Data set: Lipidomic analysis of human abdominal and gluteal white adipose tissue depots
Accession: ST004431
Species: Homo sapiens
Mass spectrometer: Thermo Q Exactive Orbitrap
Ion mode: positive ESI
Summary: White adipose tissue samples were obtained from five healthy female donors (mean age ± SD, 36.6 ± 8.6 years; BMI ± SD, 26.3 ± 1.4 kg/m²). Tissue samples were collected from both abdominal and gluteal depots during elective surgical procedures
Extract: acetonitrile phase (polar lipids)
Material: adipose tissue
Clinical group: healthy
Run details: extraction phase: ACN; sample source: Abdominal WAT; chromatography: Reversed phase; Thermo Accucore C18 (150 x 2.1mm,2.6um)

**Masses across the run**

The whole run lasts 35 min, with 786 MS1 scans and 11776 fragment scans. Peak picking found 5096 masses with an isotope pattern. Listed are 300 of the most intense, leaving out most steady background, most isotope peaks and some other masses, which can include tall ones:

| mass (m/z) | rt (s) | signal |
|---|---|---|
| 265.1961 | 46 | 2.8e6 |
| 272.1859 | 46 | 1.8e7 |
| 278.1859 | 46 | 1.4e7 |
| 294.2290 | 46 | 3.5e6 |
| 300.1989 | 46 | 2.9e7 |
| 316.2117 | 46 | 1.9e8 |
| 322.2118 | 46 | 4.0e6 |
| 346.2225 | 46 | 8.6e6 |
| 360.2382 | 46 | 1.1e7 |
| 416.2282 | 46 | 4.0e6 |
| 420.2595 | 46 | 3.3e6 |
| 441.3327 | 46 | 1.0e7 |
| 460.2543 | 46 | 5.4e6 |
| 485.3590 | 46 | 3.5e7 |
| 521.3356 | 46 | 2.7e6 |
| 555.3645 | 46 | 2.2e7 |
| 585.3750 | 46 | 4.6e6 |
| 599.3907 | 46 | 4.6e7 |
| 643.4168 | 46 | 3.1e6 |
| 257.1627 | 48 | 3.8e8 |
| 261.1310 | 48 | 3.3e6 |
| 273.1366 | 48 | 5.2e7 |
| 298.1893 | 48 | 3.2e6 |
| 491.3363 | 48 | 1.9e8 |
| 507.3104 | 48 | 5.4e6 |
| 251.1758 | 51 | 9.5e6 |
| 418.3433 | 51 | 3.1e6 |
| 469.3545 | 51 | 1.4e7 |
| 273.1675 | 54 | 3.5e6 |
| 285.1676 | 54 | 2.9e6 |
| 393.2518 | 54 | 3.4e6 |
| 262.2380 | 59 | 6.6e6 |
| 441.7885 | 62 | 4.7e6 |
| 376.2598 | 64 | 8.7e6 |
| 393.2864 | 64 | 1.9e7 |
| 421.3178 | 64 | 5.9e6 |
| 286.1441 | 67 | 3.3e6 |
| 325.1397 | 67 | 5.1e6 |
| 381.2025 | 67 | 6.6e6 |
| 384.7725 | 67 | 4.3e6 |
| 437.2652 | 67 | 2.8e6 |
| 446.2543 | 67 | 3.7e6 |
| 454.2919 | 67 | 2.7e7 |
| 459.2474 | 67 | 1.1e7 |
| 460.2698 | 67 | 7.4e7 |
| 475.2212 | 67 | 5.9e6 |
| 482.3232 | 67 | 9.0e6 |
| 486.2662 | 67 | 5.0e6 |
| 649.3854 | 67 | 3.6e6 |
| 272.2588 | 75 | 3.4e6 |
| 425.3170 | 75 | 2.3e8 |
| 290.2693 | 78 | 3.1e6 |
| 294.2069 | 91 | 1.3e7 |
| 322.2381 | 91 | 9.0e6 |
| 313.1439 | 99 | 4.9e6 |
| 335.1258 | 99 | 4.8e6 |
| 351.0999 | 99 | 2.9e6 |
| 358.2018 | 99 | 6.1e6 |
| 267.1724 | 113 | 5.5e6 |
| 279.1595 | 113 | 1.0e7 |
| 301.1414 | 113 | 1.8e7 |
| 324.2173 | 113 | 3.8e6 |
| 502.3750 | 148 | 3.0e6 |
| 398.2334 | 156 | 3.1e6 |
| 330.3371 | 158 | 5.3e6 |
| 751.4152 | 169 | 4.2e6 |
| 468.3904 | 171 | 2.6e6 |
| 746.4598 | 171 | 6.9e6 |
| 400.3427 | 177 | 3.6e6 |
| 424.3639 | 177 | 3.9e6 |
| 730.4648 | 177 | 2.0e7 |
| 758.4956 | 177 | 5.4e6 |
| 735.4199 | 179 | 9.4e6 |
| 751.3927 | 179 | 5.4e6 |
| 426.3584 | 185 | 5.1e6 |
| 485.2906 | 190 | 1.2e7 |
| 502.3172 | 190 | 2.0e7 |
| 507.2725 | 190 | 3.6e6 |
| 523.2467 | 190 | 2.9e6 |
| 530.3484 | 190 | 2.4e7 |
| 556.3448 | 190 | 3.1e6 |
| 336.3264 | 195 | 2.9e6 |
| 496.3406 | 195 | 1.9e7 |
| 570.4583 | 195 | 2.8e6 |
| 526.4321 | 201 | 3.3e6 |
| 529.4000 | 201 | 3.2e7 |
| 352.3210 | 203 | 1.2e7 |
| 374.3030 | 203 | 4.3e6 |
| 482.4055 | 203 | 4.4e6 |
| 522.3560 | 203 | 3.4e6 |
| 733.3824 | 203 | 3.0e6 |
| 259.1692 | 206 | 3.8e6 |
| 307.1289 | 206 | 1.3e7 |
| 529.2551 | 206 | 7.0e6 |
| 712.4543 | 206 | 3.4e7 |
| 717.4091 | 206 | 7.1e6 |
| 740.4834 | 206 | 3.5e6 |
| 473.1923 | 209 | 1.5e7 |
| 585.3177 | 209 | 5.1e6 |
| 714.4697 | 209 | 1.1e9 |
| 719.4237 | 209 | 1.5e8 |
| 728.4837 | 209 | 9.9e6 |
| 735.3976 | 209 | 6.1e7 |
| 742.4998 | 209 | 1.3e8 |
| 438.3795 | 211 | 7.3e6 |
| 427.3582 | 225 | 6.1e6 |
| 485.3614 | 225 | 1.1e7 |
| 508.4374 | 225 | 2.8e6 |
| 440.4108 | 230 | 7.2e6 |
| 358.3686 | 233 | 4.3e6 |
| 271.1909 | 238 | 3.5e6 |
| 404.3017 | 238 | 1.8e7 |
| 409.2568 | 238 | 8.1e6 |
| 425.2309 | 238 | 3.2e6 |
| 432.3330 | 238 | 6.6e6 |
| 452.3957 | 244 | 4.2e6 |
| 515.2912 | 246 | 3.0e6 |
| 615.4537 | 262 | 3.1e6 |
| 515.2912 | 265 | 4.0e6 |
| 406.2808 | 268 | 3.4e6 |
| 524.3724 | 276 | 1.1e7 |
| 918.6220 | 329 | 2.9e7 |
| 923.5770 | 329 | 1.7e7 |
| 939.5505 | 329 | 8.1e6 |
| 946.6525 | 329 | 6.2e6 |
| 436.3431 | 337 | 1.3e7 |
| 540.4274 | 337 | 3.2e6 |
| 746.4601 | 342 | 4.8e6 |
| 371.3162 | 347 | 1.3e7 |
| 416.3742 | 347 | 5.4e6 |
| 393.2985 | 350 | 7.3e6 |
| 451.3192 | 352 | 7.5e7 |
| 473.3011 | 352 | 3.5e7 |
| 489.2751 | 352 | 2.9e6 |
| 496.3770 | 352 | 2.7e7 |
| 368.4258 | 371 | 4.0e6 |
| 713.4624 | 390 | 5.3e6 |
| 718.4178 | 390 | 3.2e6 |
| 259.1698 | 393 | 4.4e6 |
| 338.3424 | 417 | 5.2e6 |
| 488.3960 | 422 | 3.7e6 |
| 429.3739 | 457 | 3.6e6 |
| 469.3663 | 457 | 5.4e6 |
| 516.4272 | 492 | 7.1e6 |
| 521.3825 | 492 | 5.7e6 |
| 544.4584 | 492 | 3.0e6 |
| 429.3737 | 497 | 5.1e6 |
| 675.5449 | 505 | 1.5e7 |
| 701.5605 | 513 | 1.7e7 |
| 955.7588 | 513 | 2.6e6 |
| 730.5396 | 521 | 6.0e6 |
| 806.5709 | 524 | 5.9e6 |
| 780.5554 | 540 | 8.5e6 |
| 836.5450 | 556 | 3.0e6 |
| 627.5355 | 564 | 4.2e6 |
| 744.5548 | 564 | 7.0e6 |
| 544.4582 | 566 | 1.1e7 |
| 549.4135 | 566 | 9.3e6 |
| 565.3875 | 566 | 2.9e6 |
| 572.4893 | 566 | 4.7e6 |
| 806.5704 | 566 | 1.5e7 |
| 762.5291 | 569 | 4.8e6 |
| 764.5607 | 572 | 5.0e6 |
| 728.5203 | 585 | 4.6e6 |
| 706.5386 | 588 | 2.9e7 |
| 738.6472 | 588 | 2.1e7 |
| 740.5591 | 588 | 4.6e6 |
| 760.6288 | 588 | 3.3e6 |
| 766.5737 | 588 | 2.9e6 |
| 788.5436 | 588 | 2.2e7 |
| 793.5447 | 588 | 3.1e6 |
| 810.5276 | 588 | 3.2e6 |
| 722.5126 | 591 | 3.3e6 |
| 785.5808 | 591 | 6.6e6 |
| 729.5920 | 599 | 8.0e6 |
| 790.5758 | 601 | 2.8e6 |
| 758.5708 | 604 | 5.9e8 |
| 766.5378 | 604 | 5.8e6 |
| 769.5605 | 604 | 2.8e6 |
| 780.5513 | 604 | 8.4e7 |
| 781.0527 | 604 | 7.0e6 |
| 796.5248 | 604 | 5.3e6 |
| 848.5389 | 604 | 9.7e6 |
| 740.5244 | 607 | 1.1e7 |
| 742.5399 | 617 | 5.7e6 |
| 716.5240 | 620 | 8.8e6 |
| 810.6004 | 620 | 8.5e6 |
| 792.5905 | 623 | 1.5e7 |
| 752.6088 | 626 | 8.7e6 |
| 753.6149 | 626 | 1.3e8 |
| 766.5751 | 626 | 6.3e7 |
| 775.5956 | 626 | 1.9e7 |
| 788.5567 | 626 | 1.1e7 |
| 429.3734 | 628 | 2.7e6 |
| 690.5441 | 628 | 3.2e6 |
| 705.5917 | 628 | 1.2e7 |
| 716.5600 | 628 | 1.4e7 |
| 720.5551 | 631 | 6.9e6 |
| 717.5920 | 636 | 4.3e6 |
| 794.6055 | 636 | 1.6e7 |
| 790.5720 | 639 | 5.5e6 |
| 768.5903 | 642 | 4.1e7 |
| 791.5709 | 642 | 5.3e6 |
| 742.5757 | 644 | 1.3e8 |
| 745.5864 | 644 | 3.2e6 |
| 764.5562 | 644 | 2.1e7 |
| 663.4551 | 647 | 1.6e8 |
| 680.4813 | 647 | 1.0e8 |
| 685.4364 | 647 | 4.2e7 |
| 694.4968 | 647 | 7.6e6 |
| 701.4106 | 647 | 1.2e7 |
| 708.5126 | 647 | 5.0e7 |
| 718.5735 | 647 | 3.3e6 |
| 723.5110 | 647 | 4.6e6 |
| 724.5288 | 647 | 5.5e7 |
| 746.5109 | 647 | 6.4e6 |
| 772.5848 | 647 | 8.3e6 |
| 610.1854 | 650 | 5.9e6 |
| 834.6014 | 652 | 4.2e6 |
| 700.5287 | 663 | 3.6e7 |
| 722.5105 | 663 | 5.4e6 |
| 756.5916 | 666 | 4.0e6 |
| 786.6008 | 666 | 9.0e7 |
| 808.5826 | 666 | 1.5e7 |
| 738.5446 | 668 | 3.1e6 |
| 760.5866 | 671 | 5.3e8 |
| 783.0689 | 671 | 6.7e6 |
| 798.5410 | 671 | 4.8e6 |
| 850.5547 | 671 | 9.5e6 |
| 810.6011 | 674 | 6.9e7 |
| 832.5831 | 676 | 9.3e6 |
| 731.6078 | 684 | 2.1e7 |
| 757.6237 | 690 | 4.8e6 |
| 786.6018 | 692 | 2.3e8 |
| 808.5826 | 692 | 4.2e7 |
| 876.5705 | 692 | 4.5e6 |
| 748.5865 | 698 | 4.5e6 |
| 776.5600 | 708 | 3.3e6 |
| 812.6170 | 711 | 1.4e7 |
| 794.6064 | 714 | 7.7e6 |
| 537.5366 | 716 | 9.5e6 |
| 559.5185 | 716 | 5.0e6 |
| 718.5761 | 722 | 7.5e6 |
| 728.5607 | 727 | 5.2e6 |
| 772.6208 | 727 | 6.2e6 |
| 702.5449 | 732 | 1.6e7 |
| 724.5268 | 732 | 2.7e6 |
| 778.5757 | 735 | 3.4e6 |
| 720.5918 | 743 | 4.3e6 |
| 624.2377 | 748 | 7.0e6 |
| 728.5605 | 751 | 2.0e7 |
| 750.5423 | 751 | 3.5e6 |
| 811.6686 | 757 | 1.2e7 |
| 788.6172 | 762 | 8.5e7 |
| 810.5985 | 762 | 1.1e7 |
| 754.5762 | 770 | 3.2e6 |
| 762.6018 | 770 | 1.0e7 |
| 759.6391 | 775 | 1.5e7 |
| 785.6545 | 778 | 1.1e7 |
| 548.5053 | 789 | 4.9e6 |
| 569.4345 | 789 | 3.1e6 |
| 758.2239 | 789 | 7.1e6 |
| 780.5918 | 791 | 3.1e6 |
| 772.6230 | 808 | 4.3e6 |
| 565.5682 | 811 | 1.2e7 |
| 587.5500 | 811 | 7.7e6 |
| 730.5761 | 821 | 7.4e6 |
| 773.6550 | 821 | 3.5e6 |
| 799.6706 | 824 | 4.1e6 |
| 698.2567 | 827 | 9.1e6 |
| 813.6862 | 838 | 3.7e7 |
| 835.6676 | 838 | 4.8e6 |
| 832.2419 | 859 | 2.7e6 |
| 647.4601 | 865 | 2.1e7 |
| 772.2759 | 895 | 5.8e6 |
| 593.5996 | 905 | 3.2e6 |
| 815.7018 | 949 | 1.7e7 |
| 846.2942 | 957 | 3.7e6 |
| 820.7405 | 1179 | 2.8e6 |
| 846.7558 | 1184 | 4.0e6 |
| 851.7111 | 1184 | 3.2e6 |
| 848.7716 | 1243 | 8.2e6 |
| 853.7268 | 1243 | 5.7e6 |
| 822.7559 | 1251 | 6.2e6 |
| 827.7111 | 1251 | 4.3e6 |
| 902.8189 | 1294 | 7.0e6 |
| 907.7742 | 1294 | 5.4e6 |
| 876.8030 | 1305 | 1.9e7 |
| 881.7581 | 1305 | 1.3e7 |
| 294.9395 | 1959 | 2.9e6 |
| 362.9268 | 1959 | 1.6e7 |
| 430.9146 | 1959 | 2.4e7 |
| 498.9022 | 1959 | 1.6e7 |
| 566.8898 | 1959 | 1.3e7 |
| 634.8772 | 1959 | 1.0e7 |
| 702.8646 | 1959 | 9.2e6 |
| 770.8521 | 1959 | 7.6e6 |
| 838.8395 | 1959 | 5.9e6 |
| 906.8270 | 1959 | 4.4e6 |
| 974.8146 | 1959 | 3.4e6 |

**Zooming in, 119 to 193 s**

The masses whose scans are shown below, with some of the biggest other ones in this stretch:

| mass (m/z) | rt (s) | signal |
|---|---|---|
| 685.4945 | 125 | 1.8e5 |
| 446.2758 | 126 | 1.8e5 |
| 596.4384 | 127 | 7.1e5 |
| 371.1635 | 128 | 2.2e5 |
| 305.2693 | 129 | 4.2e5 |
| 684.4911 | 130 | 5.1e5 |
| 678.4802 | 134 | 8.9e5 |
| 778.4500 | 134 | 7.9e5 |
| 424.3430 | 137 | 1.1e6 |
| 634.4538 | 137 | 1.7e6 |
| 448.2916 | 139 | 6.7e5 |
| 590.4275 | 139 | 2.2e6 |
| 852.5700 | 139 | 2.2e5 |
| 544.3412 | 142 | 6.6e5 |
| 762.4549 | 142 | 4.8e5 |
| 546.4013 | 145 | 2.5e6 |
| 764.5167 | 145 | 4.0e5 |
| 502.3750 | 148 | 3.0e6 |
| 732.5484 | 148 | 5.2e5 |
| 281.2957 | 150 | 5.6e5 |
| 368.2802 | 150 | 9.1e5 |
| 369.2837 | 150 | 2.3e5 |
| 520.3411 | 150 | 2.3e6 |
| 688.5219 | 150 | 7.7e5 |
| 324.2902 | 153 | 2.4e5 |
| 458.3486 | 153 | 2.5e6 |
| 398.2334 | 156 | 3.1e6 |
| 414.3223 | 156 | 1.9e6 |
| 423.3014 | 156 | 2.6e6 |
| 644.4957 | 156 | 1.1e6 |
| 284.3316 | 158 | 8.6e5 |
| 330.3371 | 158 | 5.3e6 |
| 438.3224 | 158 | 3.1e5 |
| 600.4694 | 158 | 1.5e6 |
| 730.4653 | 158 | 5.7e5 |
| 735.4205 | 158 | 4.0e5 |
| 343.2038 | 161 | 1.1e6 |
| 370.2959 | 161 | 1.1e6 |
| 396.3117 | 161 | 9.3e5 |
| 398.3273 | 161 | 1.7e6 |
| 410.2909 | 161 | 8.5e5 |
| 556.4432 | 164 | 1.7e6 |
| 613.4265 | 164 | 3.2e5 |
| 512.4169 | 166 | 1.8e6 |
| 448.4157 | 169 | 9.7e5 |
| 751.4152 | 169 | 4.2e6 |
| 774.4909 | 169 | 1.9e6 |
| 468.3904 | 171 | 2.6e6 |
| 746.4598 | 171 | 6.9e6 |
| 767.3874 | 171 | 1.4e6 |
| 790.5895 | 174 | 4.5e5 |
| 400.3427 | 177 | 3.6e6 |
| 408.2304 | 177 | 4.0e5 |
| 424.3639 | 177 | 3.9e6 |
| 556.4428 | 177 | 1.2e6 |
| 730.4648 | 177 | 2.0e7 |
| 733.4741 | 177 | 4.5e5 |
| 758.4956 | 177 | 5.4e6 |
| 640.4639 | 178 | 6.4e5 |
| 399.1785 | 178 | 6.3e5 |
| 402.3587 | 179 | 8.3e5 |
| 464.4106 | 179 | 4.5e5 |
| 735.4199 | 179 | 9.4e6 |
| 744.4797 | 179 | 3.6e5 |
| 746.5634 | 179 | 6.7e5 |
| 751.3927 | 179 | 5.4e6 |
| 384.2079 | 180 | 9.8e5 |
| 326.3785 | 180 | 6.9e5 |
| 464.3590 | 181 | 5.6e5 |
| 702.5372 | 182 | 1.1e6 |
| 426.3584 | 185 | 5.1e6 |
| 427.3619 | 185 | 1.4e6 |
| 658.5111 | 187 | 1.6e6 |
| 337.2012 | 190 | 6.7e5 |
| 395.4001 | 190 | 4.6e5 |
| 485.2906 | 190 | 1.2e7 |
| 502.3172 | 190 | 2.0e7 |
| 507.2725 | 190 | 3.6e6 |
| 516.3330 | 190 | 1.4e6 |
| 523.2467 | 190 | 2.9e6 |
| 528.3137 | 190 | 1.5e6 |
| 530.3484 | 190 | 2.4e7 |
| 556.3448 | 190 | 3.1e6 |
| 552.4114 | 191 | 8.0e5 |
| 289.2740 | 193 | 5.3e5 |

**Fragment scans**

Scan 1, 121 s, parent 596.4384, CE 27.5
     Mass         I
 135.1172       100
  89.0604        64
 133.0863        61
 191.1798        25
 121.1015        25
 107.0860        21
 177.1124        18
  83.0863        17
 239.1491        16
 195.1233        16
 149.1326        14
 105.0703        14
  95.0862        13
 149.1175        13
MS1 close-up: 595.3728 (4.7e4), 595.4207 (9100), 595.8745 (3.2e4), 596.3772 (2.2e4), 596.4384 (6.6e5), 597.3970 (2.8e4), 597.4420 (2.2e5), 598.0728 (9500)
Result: Tentative composition C30H62NO10+. (p = 0.52).
Peaks: m/z 239.1491 C10H23O6+; m/z 195.1233 C8H19O5+; m/z 191.1798 C14H23+; m/z 177.1124 C8H17O4+; m/z 149.1326 C11H17+; m/z 149.1175 C7H17O3+; m/z 135.1172 C10H15+; m/z 133.0863 C6H13O3+; m/z 121.1015 C9H13+; m/z 107.0860 C8H11+; m/z 105.0703 C8H9+; m/z 95.0862 C7H11+; m/z 89.0604 C4H9O2+; m/z 83.0863 C6H11+

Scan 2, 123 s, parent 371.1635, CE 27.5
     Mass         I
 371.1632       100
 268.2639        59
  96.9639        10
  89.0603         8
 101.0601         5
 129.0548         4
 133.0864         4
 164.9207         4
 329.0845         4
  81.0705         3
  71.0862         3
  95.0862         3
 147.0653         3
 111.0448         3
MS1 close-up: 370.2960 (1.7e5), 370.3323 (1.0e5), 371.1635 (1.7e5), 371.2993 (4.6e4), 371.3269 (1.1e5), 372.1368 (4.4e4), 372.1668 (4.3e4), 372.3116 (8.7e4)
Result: Composition C25H23O3+; not identified further. May be an in-source fragment. The spectrum may be mixed.

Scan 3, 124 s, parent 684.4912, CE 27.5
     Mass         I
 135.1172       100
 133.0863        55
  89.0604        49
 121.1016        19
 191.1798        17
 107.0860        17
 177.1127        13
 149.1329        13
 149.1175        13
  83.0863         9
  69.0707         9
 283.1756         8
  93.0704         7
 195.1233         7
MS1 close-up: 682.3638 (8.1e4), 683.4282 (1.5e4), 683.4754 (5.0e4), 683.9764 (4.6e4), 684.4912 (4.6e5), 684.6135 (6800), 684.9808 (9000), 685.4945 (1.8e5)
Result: C34H70NO12+; most likely C34H66O12 as [M+NH4]+. No structure assigned. (p = 0.70).
Peaks: m/z 283.1756 C12H27O7+; m/z 195.1233 C8H19O5+; m/z 191.1798 C14H23+; m/z 177.1127 C8H17O4+; m/z 149.1329 C11H17+; m/z 149.1175 C7H17O3+; m/z 135.1172 C10H15+; m/z 133.0863 C6H13O3+; m/z 121.1016 C9H13+; m/z 107.0860 C8H11+; m/z 93.0704 C7H9+; m/z 89.0604 C4H9O2+; m/z 83.0863 C6H11+; m/z 69.0707 C5H9+
Candidates for C34H66O12 [M+NH4]+, with the chance of each: CC(C)CC(C)(C#CC(C)(CC(C)C)OCCOCCOCCOCCOCCO)OCCOCCOCCOCCOCCO 35%; none of these 65%

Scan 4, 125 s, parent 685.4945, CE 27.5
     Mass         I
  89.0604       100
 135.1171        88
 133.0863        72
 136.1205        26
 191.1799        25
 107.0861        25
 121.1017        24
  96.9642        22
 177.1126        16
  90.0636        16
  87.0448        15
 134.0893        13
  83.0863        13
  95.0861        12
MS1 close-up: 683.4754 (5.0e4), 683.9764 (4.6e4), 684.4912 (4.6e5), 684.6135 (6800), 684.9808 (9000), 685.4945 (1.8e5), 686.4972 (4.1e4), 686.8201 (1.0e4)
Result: Tentative composition C34H70NO12+. What was isolated is the M+1 isotope of that ion. (p = 0.69)

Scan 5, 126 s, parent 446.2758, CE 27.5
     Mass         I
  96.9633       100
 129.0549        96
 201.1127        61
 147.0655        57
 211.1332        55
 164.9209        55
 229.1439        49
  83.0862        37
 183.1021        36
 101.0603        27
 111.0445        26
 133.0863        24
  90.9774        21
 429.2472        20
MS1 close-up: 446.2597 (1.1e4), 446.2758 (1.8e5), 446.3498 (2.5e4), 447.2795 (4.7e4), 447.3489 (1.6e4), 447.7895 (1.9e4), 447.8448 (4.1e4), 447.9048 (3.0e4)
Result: C22H40NO8+; most likely C22H36O8 as [M+NH4]+. No structure assigned. (p = 0.78).
Peaks: m/z 229.1439 C12H21O4+; m/z 211.1332 C12H19O3+; m/z 201.1127 C10H17O4+; m/z 183.1021 C10H15O3+; m/z 147.0655 C6H11O4+; m/z 133.0863 C6H13O3+; m/z 129.0549 C6H9O3+; m/z 111.0445 C6H7O2+; m/z 101.0603 C5H9O2+; m/z 83.0862 C6H11+
Candidates for C22H36O8 [M+NH4]+, with the chance of each: O=C1CCCCC(=O)OCCCCOC(=O)CCCCC(=O)OCCCCCCO1 (in silico) 10%; CC1(C)COC(=O)CCCCC(=O)OCC(C)(C)COC(=O)CCCCC(=O)OC1 6%; none of these 84%

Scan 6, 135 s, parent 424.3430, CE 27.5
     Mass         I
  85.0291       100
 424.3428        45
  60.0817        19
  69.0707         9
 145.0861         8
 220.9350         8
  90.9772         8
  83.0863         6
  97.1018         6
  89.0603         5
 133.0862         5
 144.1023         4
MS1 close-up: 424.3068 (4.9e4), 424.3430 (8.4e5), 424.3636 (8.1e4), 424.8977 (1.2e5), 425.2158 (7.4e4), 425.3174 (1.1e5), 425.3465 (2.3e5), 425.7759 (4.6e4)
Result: Composition C25H46NO4+; not identified further. (p = 1.00). Class: Fatty Acyls.
Peaks: m/z 424.3428 C25H46NO4+ precursor; m/z 145.0861 C7H13O3+; m/z 144.1023 C7H14NO2+; m/z 97.1018 C7H13+; m/z 85.0291 C4H5O2+; m/z 83.0863 C6H11+; m/z 69.0707 C5H9+; m/z 60.0817 C3H10N+

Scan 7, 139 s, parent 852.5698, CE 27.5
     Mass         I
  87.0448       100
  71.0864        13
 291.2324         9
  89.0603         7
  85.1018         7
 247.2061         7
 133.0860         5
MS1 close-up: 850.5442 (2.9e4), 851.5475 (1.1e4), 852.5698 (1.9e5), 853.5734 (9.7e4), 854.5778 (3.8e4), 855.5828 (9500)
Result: C43H82NO15+; most likely C43H78O15 as [M+NH4]+. No structure assigned. (p = 0.97).
Peaks: m/z 291.2324 C19H31O2+; m/z 247.2061 C17H27O+; m/z 133.0860 C6H13O3+; m/z 89.0603 C4H9O2+; m/z 87.0448 C4H7O2+; m/z 85.1018 C6H13+; m/z 71.0864 C5H11+
Candidates for C43H78O15 [M+NH4]+, with the chance of each: CCCCCCCCCc1ccc(OCCOCCOCCOCCOCCOCCOCCOCCOCCOCCOCCOCCOCCOC(C)=O)cc1 (in silico) 19%; CCCCCCCCCc1ccc(OCCOCCOCCOCCOCCOCCOCCOCCOCCOCCOCCOCCOCCC(=O)OC)cc1 3%; none of these 78%

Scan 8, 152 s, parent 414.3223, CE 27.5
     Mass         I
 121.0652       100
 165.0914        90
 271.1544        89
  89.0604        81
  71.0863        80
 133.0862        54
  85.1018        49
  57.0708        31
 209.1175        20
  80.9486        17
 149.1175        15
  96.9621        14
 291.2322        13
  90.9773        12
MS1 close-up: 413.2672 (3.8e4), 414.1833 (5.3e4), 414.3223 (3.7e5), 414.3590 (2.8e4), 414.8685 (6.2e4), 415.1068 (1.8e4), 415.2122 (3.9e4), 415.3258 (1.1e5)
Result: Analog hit: MG 18:3 | [M+NH4]+ | delta +44.0262 | +C2H4O. Ion C23H44NO5+, neutral C23H40O5. The formula is firmer than the structure.
Peaks: m/z 271.1544 C14H23O5+; m/z 209.1175 C12H17O3+; m/z 165.0914 C10H13O2+; m/z 121.0652 C8H9O+; m/z 85.1018 C6H13+; m/z 71.0863 C5H11+; m/z 57.0708 C4H9+

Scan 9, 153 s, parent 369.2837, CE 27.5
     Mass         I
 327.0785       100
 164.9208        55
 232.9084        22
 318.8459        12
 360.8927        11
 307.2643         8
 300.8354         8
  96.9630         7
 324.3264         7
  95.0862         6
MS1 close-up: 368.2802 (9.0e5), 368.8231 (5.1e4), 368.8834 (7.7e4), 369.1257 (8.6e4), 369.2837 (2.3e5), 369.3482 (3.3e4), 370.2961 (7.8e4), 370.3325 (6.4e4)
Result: Tentative composition C21H38NO4+. What was isolated is the M+1 isotope of that ion. The spectrum may be mixed.

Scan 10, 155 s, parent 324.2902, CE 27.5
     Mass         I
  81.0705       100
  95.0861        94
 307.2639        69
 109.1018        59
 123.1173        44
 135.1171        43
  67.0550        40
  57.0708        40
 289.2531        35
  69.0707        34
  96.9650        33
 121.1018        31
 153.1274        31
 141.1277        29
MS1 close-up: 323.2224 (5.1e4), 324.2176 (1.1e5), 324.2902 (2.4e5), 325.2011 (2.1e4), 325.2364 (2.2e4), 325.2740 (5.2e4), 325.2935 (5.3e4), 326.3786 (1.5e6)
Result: C20H38NO2+; most likely C20H34O2 as [M+NH4]+. No structure assigned. (p = 0.80).
Peaks: m/z 307.2639 C20H35O2+ (NH3 lost); m/z 289.2531 C20H33O+ (H2O + NH3 lost); m/z 153.1274 C10H17O+; m/z 141.1277 C9H17O+; m/z 135.1171 C10H15+; m/z 123.1173 C9H15+; m/z 121.1018 C9H13+; m/z 109.1018 C8H13+; m/z 95.0861 C7H11+; m/z 81.0705 C6H9+; m/z 69.0707 C5H9+; m/z 67.0550 C5H7+; m/z 57.0708 C4H9+

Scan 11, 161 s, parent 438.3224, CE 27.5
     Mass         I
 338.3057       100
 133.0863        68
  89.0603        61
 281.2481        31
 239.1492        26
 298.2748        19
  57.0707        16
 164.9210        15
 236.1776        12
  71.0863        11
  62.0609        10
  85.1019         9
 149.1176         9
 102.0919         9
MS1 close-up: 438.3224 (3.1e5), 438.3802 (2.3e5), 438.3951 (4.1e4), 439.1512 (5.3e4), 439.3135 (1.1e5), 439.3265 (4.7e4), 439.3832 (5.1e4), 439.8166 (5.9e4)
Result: Composition C25H44NO5+; not identified further. Another ion of the same compound would help confirm this. (p = 0.97).
Peaks: m/z 338.3057 C21H40NO2+; m/z 298.2748 C18H36NO2+; m/z 281.2481 C18H33O2+; m/z 236.1776 C15H24O2+•; m/z 149.1176 C7H17O3+; m/z 102.0919 C5H12NO+; m/z 85.1019 C6H13+; m/z 71.0863 C5H11+; m/z 62.0609 C2H8NO+; m/z 57.0707 C4H9+

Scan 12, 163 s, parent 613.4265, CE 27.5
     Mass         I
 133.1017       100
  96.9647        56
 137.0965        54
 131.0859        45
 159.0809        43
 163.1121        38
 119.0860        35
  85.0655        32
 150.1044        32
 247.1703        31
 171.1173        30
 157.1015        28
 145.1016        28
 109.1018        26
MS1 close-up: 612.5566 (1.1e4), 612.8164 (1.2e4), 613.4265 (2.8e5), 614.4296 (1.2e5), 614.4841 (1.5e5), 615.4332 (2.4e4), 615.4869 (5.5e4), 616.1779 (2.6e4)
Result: Composition C41H57O4+; not identified further. (p = 0.93). Class: Prenol lipids.
Peaks: m/z 247.1703 C16H23O2+; m/z 171.1173 C13H15+; m/z 163.1121 C11H15O+; m/z 159.0809 C11H11O+; m/z 157.1015 C12H13+; m/z 150.1044 C10H14O+•; m/z 145.1016 C11H13+; m/z 137.0965 C9H13O+; m/z 133.1017 C10H13+; m/z 131.0859 C10H11+; m/z 119.0860 C9H11+; m/z 109.1018 C8H13+; m/z 85.0655 C5H9O+

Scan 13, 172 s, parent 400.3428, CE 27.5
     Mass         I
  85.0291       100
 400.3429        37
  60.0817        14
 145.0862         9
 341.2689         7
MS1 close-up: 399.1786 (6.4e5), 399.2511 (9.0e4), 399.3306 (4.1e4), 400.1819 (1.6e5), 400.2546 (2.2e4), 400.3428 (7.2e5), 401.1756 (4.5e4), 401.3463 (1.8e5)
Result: Composition C23H46NO4+; not identified further. (p = 1.00). Class: Fatty Acyls.
Peaks: m/z 400.3429 C23H46NO4+ precursor; m/z 341.2689 C20H37O4+ (C3H9N lost); m/z 145.0862 C7H13O3+; m/z 85.0291 C4H5O2+; m/z 60.0817 C3H10N+

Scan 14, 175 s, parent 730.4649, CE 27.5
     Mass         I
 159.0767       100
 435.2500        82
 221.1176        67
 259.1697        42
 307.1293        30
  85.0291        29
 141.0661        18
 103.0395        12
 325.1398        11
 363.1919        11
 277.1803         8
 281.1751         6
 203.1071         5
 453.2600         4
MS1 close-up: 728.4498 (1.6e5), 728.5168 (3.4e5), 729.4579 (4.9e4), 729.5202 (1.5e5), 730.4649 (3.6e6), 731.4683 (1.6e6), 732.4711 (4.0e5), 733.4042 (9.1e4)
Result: C40H64N3O9+; most likely C40H60N2O9 as [M+NH4]+. No structure assigned. (p = 0.96). Class: Carboxylic acids and derivatives.
Peaks: m/z 453.2600 C23H37N2O7+; m/z 435.2500 C23H35N2O6+; m/z 363.1919 C19H27N2O5+; m/z 325.1398 C15H21N2O6+; m/z 307.1293 C15H19N2O5+; m/z 281.1751 C16H25O4+; m/z 277.1803 C17H25O3+; m/z 259.1697 C17H23O2+; m/z 221.1176 C13H17O3+; m/z 203.1071 C13H15O2+; m/z 159.0767 C6H11N2O3+; m/z 141.0661 C6H9N2O2+; m/z 103.0395 C4H7O3+; m/z 85.0291 C4H5O2+
Candidates for C40H60N2O9 [M+NH4]+, with the chance of each: CC(C)(C)c1cc(CCC(=O)OCCNC(=O)C(=O)NCCOC(=O)CCc2cc(C(C)(C)C)c(O)c(C(C)(C)CO)c2)cc(C(C)(C)C)c1O (in silico) 14%; none of these 86%

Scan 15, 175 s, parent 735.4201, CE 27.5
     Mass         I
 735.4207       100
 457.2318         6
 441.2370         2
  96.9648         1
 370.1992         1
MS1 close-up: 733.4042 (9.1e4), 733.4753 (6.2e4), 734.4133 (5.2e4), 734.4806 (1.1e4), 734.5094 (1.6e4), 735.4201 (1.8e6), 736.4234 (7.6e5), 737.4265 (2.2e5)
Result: C40H60N2NaO9+; most likely C40H60N2O9 as [M+Na]+. No structure assigned. (p = 0.85). Class: Carboxylic acids and derivatives.
Peaks: m/z 735.4207 C40H60N2NaO9+ precursor; m/z 457.2318 C23H34N2NaO6+; m/z 441.2370 C23H34N2NaO5+; m/z 370.1992 C20H29NNaO4+

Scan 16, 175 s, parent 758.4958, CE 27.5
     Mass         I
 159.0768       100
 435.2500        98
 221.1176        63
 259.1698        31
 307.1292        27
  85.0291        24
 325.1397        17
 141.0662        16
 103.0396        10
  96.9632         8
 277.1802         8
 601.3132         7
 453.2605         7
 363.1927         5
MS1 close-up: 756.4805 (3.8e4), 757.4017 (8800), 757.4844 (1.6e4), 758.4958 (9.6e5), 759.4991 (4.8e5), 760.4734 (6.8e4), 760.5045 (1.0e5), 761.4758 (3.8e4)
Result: Fragments with one fitting formula: 159.0768 C6H11N2O3+, 141.0662 C6H9N2O2+, 103.0396 C4H7O3+, 85.0291 C4H5O2+. Formula candidates: C40H69N3NaO9+ 0.43.

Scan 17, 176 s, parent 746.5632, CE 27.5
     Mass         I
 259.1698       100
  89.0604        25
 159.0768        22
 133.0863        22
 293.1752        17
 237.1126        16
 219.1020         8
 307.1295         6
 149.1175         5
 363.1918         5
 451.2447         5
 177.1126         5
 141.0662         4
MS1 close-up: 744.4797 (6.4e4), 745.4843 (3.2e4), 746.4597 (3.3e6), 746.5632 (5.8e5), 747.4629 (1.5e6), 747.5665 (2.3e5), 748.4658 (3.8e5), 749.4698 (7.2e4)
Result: Tentative composition C37H80NO13+. A better scan would help confirm this. (p = 0.73) The spectrum may be mixed.
Peaks: m/z 293.1752 C17H25O4+; m/z 259.1698 C17H23O2+; m/z 237.1126 C13H17O4+; m/z 219.1020 C13H15O3+; m/z 177.1126 C8H17O4+; m/z 149.1175 C7H17O3+; m/z 133.0863 C6H13O3+; m/z 89.0604 C4H9O2+
Candidates for C37H76O13 [M+NH4]+, with the chance of each: CCCCCCCCCCCCCOCCOCCOCCOCCOCCOCCOCCOCCOCCOCCOCCOCCO 12%; CCCCCCCCCCOCCOCCOCCOCCOCCOCCOCCOCCOCCOCCOCCOCCOC(C)C 4%; none of these 84%

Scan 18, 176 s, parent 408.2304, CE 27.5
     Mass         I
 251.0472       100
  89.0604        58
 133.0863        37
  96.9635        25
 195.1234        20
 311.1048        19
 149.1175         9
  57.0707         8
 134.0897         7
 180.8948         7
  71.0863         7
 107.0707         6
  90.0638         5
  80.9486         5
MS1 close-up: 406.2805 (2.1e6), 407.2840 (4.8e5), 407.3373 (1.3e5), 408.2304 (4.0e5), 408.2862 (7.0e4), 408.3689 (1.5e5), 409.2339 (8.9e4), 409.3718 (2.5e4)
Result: Fragments with one fitting formula: 149.1175 C7H17O3+, 133.0863 C6H13O3+, 107.0707 C4H11O3+, 89.0604 C4H9O2+.

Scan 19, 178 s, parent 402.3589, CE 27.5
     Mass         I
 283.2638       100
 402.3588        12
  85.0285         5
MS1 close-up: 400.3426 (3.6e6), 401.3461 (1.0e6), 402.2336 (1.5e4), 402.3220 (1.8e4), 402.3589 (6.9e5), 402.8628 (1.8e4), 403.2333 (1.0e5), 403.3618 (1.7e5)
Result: Tentative composition C23H48NO4+. A better scan would help confirm this. (p = 0.88).
Peaks: m/z 402.3588 C23H48NO4+ precursor; m/z 283.2638 C18H35O2+; m/z 85.0285 C4H5O2+

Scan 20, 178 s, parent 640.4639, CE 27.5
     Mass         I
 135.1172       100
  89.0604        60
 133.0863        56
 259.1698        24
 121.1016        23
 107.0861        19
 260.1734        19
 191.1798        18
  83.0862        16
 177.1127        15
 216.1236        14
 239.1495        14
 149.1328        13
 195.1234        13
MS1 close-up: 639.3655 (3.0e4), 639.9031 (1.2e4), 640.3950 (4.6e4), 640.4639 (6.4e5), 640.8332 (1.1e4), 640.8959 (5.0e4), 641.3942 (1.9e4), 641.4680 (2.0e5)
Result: Tentative composition C32H66NO11+. This spectrum alone may not be enough to confirm it. (p = 0.79).
Peaks: m/z 259.1698 C17H23O2+; m/z 239.1495 C10H23O6+; m/z 216.1236 C10H18NO4+; m/z 195.1234 C8H19O5+; m/z 191.1798 C14H23+; m/z 177.1127 C8H17O4+; m/z 149.1328 C11H17+; m/z 135.1172 C10H15+; m/z 133.0863 C6H13O3+; m/z 121.1016 C9H13+; m/z 107.0861 C8H11+; m/z 89.0604 C4H9O2+; m/z 83.0862 C6H11+

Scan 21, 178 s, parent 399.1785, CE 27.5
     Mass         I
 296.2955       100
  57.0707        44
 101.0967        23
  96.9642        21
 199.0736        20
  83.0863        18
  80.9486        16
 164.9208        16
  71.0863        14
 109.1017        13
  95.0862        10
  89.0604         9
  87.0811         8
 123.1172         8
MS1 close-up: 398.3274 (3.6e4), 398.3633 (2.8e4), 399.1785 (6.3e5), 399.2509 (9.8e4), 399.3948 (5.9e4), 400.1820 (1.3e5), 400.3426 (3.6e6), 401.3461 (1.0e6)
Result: Composition C18H32KO7+; not identified further. Another ion of the same compound would help confirm this.

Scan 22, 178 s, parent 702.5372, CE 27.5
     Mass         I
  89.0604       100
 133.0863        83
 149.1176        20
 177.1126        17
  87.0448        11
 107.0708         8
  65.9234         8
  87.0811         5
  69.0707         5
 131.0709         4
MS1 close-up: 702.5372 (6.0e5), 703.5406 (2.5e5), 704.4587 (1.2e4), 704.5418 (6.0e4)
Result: Tentative composition C35H76NO12+. (p = 0.58).
Peaks: m/z 177.1126 C8H17O4+; m/z 149.1176 C7H17O3+; m/z 133.0863 C6H13O3+; m/z 131.0709 C6H11O3+; m/z 107.0708 C4H11O3+; m/z 89.0604 C4H9O2+; m/z 87.0811 C5H11O+; m/z 87.0448 C4H7O2+; m/z 69.0707 C5H9+
Candidates for C35H72O12 [M+NH4]+, with the chance of each: CCCCCCCCCCCCCOCCOCCOCCOCCOCCOCCOCCOCCOCCOCCOCCO 41%; none of these 59%

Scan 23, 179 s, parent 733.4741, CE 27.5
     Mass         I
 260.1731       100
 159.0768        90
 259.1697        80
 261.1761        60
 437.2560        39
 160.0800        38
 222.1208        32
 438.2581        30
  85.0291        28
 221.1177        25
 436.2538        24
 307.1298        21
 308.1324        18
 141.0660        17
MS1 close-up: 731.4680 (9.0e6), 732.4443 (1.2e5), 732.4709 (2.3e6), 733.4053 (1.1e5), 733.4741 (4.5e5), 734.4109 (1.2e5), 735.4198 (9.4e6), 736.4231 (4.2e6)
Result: Fragments with one fitting formula: 159.0768 C6H11N2O3+, 141.0660 C6H9N2O2+, 85.0291 C4H5O2+.

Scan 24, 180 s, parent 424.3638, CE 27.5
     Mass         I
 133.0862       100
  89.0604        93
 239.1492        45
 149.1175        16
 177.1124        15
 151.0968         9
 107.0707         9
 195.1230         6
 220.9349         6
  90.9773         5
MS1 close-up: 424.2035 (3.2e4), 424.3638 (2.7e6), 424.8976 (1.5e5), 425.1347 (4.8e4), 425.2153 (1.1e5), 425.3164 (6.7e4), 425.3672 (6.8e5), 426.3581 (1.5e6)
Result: Likely Laureth-5, CCCCCCCCCCCCOCCOCCOCCOCCOCCO or a close isomer (C22H46O6, [M+NH4]+). (p = 0.77). Class: Organooxygen compounds.
Peaks: m/z 239.1492 C10H23O6+; m/z 195.1230 C8H19O5+; m/z 151.0968 C6H15O4+; m/z 149.1175 C7H17O3+; m/z 107.0707 C4H11O3+
Candidates for C22H46O6 [M+NH4]+, with the chance of each: Laureth-5, CCCCCCCCCCCCOCCOCCOCCOCCOCCO 24%; CCCCCCCCCCC(C)OCCOCCOCCOCCOCCO 17%; CCCCCCCCCC(CC)OCCOCCOCCOCCOCCO 9%; CCCCCCCC(CCCC)OCCOCCOCCOCCOCCO 4%; none of these 46%

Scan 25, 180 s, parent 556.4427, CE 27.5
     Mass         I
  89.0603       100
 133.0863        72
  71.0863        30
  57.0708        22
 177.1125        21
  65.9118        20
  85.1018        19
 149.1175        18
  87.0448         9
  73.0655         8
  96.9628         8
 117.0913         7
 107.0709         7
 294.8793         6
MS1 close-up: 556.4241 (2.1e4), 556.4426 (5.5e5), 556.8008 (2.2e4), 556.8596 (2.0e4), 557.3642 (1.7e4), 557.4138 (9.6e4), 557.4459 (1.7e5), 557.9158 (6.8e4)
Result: Likely Octaethylene glycol monododecyl ether, CCCCCCCCCCCCOCCOCCOCCOCCOCCOCCOCCOCCO or a close isomer (C28H58O9, [M+NH4]+). (p = 0.72). Class: Organooxygen compounds.
Peaks: m/z 177.1125 C8H17O4+; m/z 149.1175 C7H17O3+; m/z 133.0863 C6H13O3+; m/z 117.0913 C6H13O2+; m/z 107.0709 C4H11O3+; m/z 89.0603 C4H9O2+; m/z 87.0448 C4H7O2+; m/z 85.1018 C6H13+; m/z 73.0655 C4H9O+; m/z 71.0863 C5H11+; m/z 57.0708 C4H9+

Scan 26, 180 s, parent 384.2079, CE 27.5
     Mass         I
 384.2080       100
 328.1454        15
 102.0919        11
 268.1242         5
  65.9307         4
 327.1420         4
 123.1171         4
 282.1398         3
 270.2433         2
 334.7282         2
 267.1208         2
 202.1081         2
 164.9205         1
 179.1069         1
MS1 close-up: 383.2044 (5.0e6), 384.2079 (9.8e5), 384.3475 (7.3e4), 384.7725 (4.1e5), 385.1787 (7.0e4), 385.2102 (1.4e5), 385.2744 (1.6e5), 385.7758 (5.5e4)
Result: Composition C18H32NaO7+; not identified further. What was isolated is the M+1 isotope of that ion.

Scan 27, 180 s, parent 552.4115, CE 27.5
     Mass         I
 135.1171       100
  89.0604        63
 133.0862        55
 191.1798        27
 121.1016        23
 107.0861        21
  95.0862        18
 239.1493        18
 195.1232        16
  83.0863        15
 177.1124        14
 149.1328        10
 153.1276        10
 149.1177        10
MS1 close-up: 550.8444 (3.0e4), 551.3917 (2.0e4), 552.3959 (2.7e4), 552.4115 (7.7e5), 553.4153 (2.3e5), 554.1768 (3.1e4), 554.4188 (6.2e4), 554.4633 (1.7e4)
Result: Tentative composition C28H58NO9+. (p = 0.64).
Peaks: m/z 239.1493 C10H23O6+; m/z 195.1232 C8H19O5+; m/z 191.1798 C14H23+; m/z 177.1124 C8H17O4+; m/z 153.1276 C10H17O+; m/z 149.1328 C11H17+; m/z 149.1177 C7H17O3+; m/z 135.1171 C10H15+; m/z 133.0862 C6H13O3+; m/z 121.1016 C9H13+; m/z 107.0861 C8H11+; m/z 95.0862 C7H11+; m/z 89.0604 C4H9O2+; m/z 83.0863 C6H11+

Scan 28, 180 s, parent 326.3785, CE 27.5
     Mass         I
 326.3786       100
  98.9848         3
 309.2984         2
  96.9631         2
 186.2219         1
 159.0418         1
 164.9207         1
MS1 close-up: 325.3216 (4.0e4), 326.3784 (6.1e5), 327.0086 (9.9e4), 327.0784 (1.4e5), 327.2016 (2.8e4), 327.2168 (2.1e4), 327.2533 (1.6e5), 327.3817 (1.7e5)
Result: Tentative composition C22H48N+.

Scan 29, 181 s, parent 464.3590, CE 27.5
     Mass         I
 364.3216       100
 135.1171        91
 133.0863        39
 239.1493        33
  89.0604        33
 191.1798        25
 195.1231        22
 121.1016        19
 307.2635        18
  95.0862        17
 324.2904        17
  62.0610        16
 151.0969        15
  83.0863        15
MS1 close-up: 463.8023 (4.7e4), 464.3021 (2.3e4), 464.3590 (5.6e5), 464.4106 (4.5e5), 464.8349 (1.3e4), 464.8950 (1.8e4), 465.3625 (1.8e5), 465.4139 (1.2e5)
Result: Tentative composition C24H50NO7+. This spectrum alone may not be enough to confirm it. (p = 0.81).
Peaks: m/z 364.3216 C23H42NO2+; m/z 239.1493 C10H23O6+; m/z 195.1231 C8H19O5+; m/z 191.1798 C14H23+; m/z 151.0969 C6H15O4+; m/z 135.1171 C10H15+; m/z 121.1016 C9H13+; m/z 95.0862 C7H11+; m/z 83.0863 C6H11+

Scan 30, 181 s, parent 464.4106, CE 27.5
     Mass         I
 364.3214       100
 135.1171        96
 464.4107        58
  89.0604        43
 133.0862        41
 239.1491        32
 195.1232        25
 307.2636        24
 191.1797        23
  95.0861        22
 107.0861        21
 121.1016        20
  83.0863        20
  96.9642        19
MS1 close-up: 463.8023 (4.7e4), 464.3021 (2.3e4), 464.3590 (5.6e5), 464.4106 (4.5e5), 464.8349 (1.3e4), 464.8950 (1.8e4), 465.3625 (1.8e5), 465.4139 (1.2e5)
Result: Fragments with one fitting formula: 135.1171 C10H15+, 133.0862 C6H13O3+, 121.1016 C9H13+, 107.0861 C8H11+, 95.0861 C7H11+, 89.0604 C4H9O2+, 83.0863 C6H11+. The spectrum may be mixed.

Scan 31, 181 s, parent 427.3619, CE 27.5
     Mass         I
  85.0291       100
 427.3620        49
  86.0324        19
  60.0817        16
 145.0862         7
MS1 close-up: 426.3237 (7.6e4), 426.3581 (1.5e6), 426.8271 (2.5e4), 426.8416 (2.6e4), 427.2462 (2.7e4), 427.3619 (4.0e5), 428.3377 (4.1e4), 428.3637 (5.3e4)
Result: Composition C25H48NO4+; not identified further. What was isolated is the M+1 isotope of that ion. (p = 0.97)

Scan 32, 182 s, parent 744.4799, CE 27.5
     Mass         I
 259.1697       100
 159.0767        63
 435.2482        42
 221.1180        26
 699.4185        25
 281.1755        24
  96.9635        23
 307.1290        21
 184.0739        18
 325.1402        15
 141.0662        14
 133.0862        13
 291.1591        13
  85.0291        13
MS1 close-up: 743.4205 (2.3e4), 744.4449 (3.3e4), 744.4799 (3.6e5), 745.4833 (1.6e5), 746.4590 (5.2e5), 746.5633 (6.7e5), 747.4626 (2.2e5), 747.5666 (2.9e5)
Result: Fragments with one fitting formula: 159.0767 C6H11N2O3+, 141.0662 C6H9N2O2+, 133.0862 C6H13O3+, 85.0291 C4H5O2+.

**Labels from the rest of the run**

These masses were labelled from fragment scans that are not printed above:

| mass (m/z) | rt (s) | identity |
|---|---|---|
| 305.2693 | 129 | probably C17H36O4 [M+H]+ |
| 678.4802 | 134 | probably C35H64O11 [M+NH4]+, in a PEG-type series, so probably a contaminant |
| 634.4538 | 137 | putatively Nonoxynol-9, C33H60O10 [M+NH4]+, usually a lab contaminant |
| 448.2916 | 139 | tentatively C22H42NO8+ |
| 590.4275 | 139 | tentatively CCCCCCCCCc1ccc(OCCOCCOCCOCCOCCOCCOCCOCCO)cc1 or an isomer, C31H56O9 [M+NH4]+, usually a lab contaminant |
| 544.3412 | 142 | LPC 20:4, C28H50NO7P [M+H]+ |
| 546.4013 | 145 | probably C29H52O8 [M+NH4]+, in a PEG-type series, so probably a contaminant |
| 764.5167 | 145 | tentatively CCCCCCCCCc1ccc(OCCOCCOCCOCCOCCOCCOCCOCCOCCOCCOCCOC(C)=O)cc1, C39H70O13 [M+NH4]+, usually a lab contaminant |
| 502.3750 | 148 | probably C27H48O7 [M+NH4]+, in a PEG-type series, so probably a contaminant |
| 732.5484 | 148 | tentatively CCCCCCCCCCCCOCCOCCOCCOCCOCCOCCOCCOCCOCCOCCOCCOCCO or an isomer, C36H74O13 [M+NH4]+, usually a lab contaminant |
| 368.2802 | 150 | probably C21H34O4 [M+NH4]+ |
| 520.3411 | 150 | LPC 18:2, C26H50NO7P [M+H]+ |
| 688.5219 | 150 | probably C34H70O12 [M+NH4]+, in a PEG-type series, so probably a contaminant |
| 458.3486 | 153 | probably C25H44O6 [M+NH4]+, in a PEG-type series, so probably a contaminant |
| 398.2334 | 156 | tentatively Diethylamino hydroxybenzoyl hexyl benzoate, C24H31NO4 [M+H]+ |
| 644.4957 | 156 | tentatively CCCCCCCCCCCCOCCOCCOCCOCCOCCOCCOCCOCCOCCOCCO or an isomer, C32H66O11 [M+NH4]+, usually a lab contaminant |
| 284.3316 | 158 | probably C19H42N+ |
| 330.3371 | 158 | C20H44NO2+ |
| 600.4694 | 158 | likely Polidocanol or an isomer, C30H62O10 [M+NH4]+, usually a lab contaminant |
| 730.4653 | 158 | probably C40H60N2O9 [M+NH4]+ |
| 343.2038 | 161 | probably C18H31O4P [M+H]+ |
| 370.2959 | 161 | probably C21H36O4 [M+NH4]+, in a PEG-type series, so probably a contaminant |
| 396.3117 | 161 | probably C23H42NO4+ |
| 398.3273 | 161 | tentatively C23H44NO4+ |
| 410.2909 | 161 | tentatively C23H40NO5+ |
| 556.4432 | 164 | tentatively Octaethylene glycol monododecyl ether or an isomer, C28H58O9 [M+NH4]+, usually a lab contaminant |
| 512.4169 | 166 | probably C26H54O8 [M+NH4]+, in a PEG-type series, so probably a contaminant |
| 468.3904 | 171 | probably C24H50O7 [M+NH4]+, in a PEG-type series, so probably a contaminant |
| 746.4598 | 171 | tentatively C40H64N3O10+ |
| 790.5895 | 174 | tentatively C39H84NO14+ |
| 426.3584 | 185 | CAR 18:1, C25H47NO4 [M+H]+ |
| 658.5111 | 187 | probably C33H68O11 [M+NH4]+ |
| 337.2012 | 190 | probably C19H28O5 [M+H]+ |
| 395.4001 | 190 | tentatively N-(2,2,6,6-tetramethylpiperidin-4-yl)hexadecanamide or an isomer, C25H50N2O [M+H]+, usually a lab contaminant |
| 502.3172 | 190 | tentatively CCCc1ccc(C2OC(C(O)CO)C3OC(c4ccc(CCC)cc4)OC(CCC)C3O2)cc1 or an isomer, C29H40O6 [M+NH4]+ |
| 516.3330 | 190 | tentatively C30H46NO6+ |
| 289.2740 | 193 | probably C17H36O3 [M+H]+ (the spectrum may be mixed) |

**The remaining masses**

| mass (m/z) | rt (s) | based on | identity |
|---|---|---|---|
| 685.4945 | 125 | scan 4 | perhaps an isotope peak of C34H70NO12+ |
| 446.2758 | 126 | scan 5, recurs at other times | probably C22H36O8 [M+NH4]+ (perhaps background, or a peak's tail) |
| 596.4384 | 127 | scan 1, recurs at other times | tentatively C30H62NO10+ (perhaps background, or a peak's tail) |
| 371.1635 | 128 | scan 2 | probably C25H23O3+ (the spectrum may be mixed) |
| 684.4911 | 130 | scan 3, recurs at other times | probably C34H66O12 [M+NH4]+ (perhaps background, or a peak's tail) |
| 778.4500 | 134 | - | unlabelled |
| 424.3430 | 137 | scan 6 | C25H46NO4+ |
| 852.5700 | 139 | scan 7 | probably C43H78O15 [M+NH4]+ |
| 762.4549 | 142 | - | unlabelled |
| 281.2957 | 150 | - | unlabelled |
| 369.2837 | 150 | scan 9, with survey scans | probably an isotope peak of 368.2802 |
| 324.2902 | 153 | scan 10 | probably C20H34O2 [M+NH4]+ |
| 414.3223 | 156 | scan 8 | probably C23H40O5 [M+NH4]+, in a PEG-type series, so probably a contaminant |
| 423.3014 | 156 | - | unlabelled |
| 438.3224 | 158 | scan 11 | probably C25H44NO5+ |
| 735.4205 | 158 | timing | probably [M+Na]+ of the molecule that gives 730.4653 (C40H60N2O9) |
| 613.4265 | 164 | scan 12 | C41H57O4+ |
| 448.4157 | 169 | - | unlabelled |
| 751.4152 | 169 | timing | probably [M+Na]+ of the molecule that gives 746.4598 (tentatively C40H60N2O10) |
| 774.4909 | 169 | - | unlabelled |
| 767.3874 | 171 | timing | probably [M+K]+ of the molecule that gives 746.4598 (tentatively C40H60N2O10) |
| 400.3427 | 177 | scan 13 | C23H46NO4+ |
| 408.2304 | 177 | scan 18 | unlabelled |
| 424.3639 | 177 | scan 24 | likely Laureth-5 or an isomer, C22H46O6 [M+NH4]+, usually a lab contaminant |
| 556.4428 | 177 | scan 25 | likely Octaethylene glycol monododecyl ether or an isomer, C28H58O9 [M+NH4]+, usually a lab contaminant |
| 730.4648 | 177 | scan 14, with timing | probably [M+NH4]+ of the molecule that gives 735.4199 (C40H60N2O9) |
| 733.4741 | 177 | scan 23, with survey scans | probably an isotope peak of 730.4648 |
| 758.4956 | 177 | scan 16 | unlabelled |
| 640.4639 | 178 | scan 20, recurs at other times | tentatively C32H66NO11+ (perhaps background, or a peak's tail) |
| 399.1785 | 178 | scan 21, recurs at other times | probably C18H32KO7+ (perhaps background, or a peak's tail) |
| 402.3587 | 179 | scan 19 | tentatively C23H48NO4+ |
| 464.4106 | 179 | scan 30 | unlabelled |
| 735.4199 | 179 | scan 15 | probably C40H60N2O9 [M+Na]+ |
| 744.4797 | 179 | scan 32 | unlabelled |
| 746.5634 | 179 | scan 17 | tentatively C37H80NO13+ (the spectrum may be mixed) |
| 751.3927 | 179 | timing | probably [M+K]+ of the molecule that gives 735.4199 (C40H60N2O9) |
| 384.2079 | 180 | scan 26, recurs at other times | perhaps an isotope peak of C18H32NaO7+ (perhaps background, or a peak's tail) |
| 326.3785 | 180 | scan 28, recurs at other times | tentatively C22H48N+ (perhaps background, or a peak's tail) |
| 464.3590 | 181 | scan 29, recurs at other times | tentatively C24H50NO7+ (perhaps background, or a peak's tail) |
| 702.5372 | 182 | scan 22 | tentatively C35H76NO12+ |
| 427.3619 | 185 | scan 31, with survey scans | probably an isotope peak of 426.3584 |
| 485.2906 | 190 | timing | probably [M+H]+ of the molecule that gives 502.3172 (C29H40O6) |
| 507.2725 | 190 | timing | probably [M+Na]+ of the molecule that gives 502.3172 (C29H40O6) |
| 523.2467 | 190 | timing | probably [M+K]+ of the molecule that gives 502.3172 (C29H40O6) |
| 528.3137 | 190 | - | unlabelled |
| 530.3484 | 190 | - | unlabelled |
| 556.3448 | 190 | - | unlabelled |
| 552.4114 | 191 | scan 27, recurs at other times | tentatively C28H58NO9+ (perhaps background, or a peak's tail) |

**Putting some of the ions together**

- At 158 s, 2 masses probably come from one molecule, C40H60N2O9: 730.4653 [M+NH4]+ and 735.4205 [M+Na]+.
- At 171 s, 3 masses probably come from one molecule, C40H60N2O10: 746.4598 [M+NH4]+, 751.4152 [M+Na]+ and 767.3874 [M+K]+.
- At 179 s, 3 masses probably come from one molecule, C40H60N2O9: 735.4199 [M+Na]+, 730.4648 [M+NH4]+ and 751.3927 [M+K]+.
- At 190 s, 4 masses probably come from one molecule, tentatively CCCc1ccc(C2OC(C(O)CO)C3OC(c4ccc(CCC)cc4)OC(CCC)C3O2)cc1 or an isomer (C29H40O6): 502.3172 [M+NH4]+, 485.2906 [M+H]+, 507.2725 [M+Na]+ and 523.2467 [M+K]+.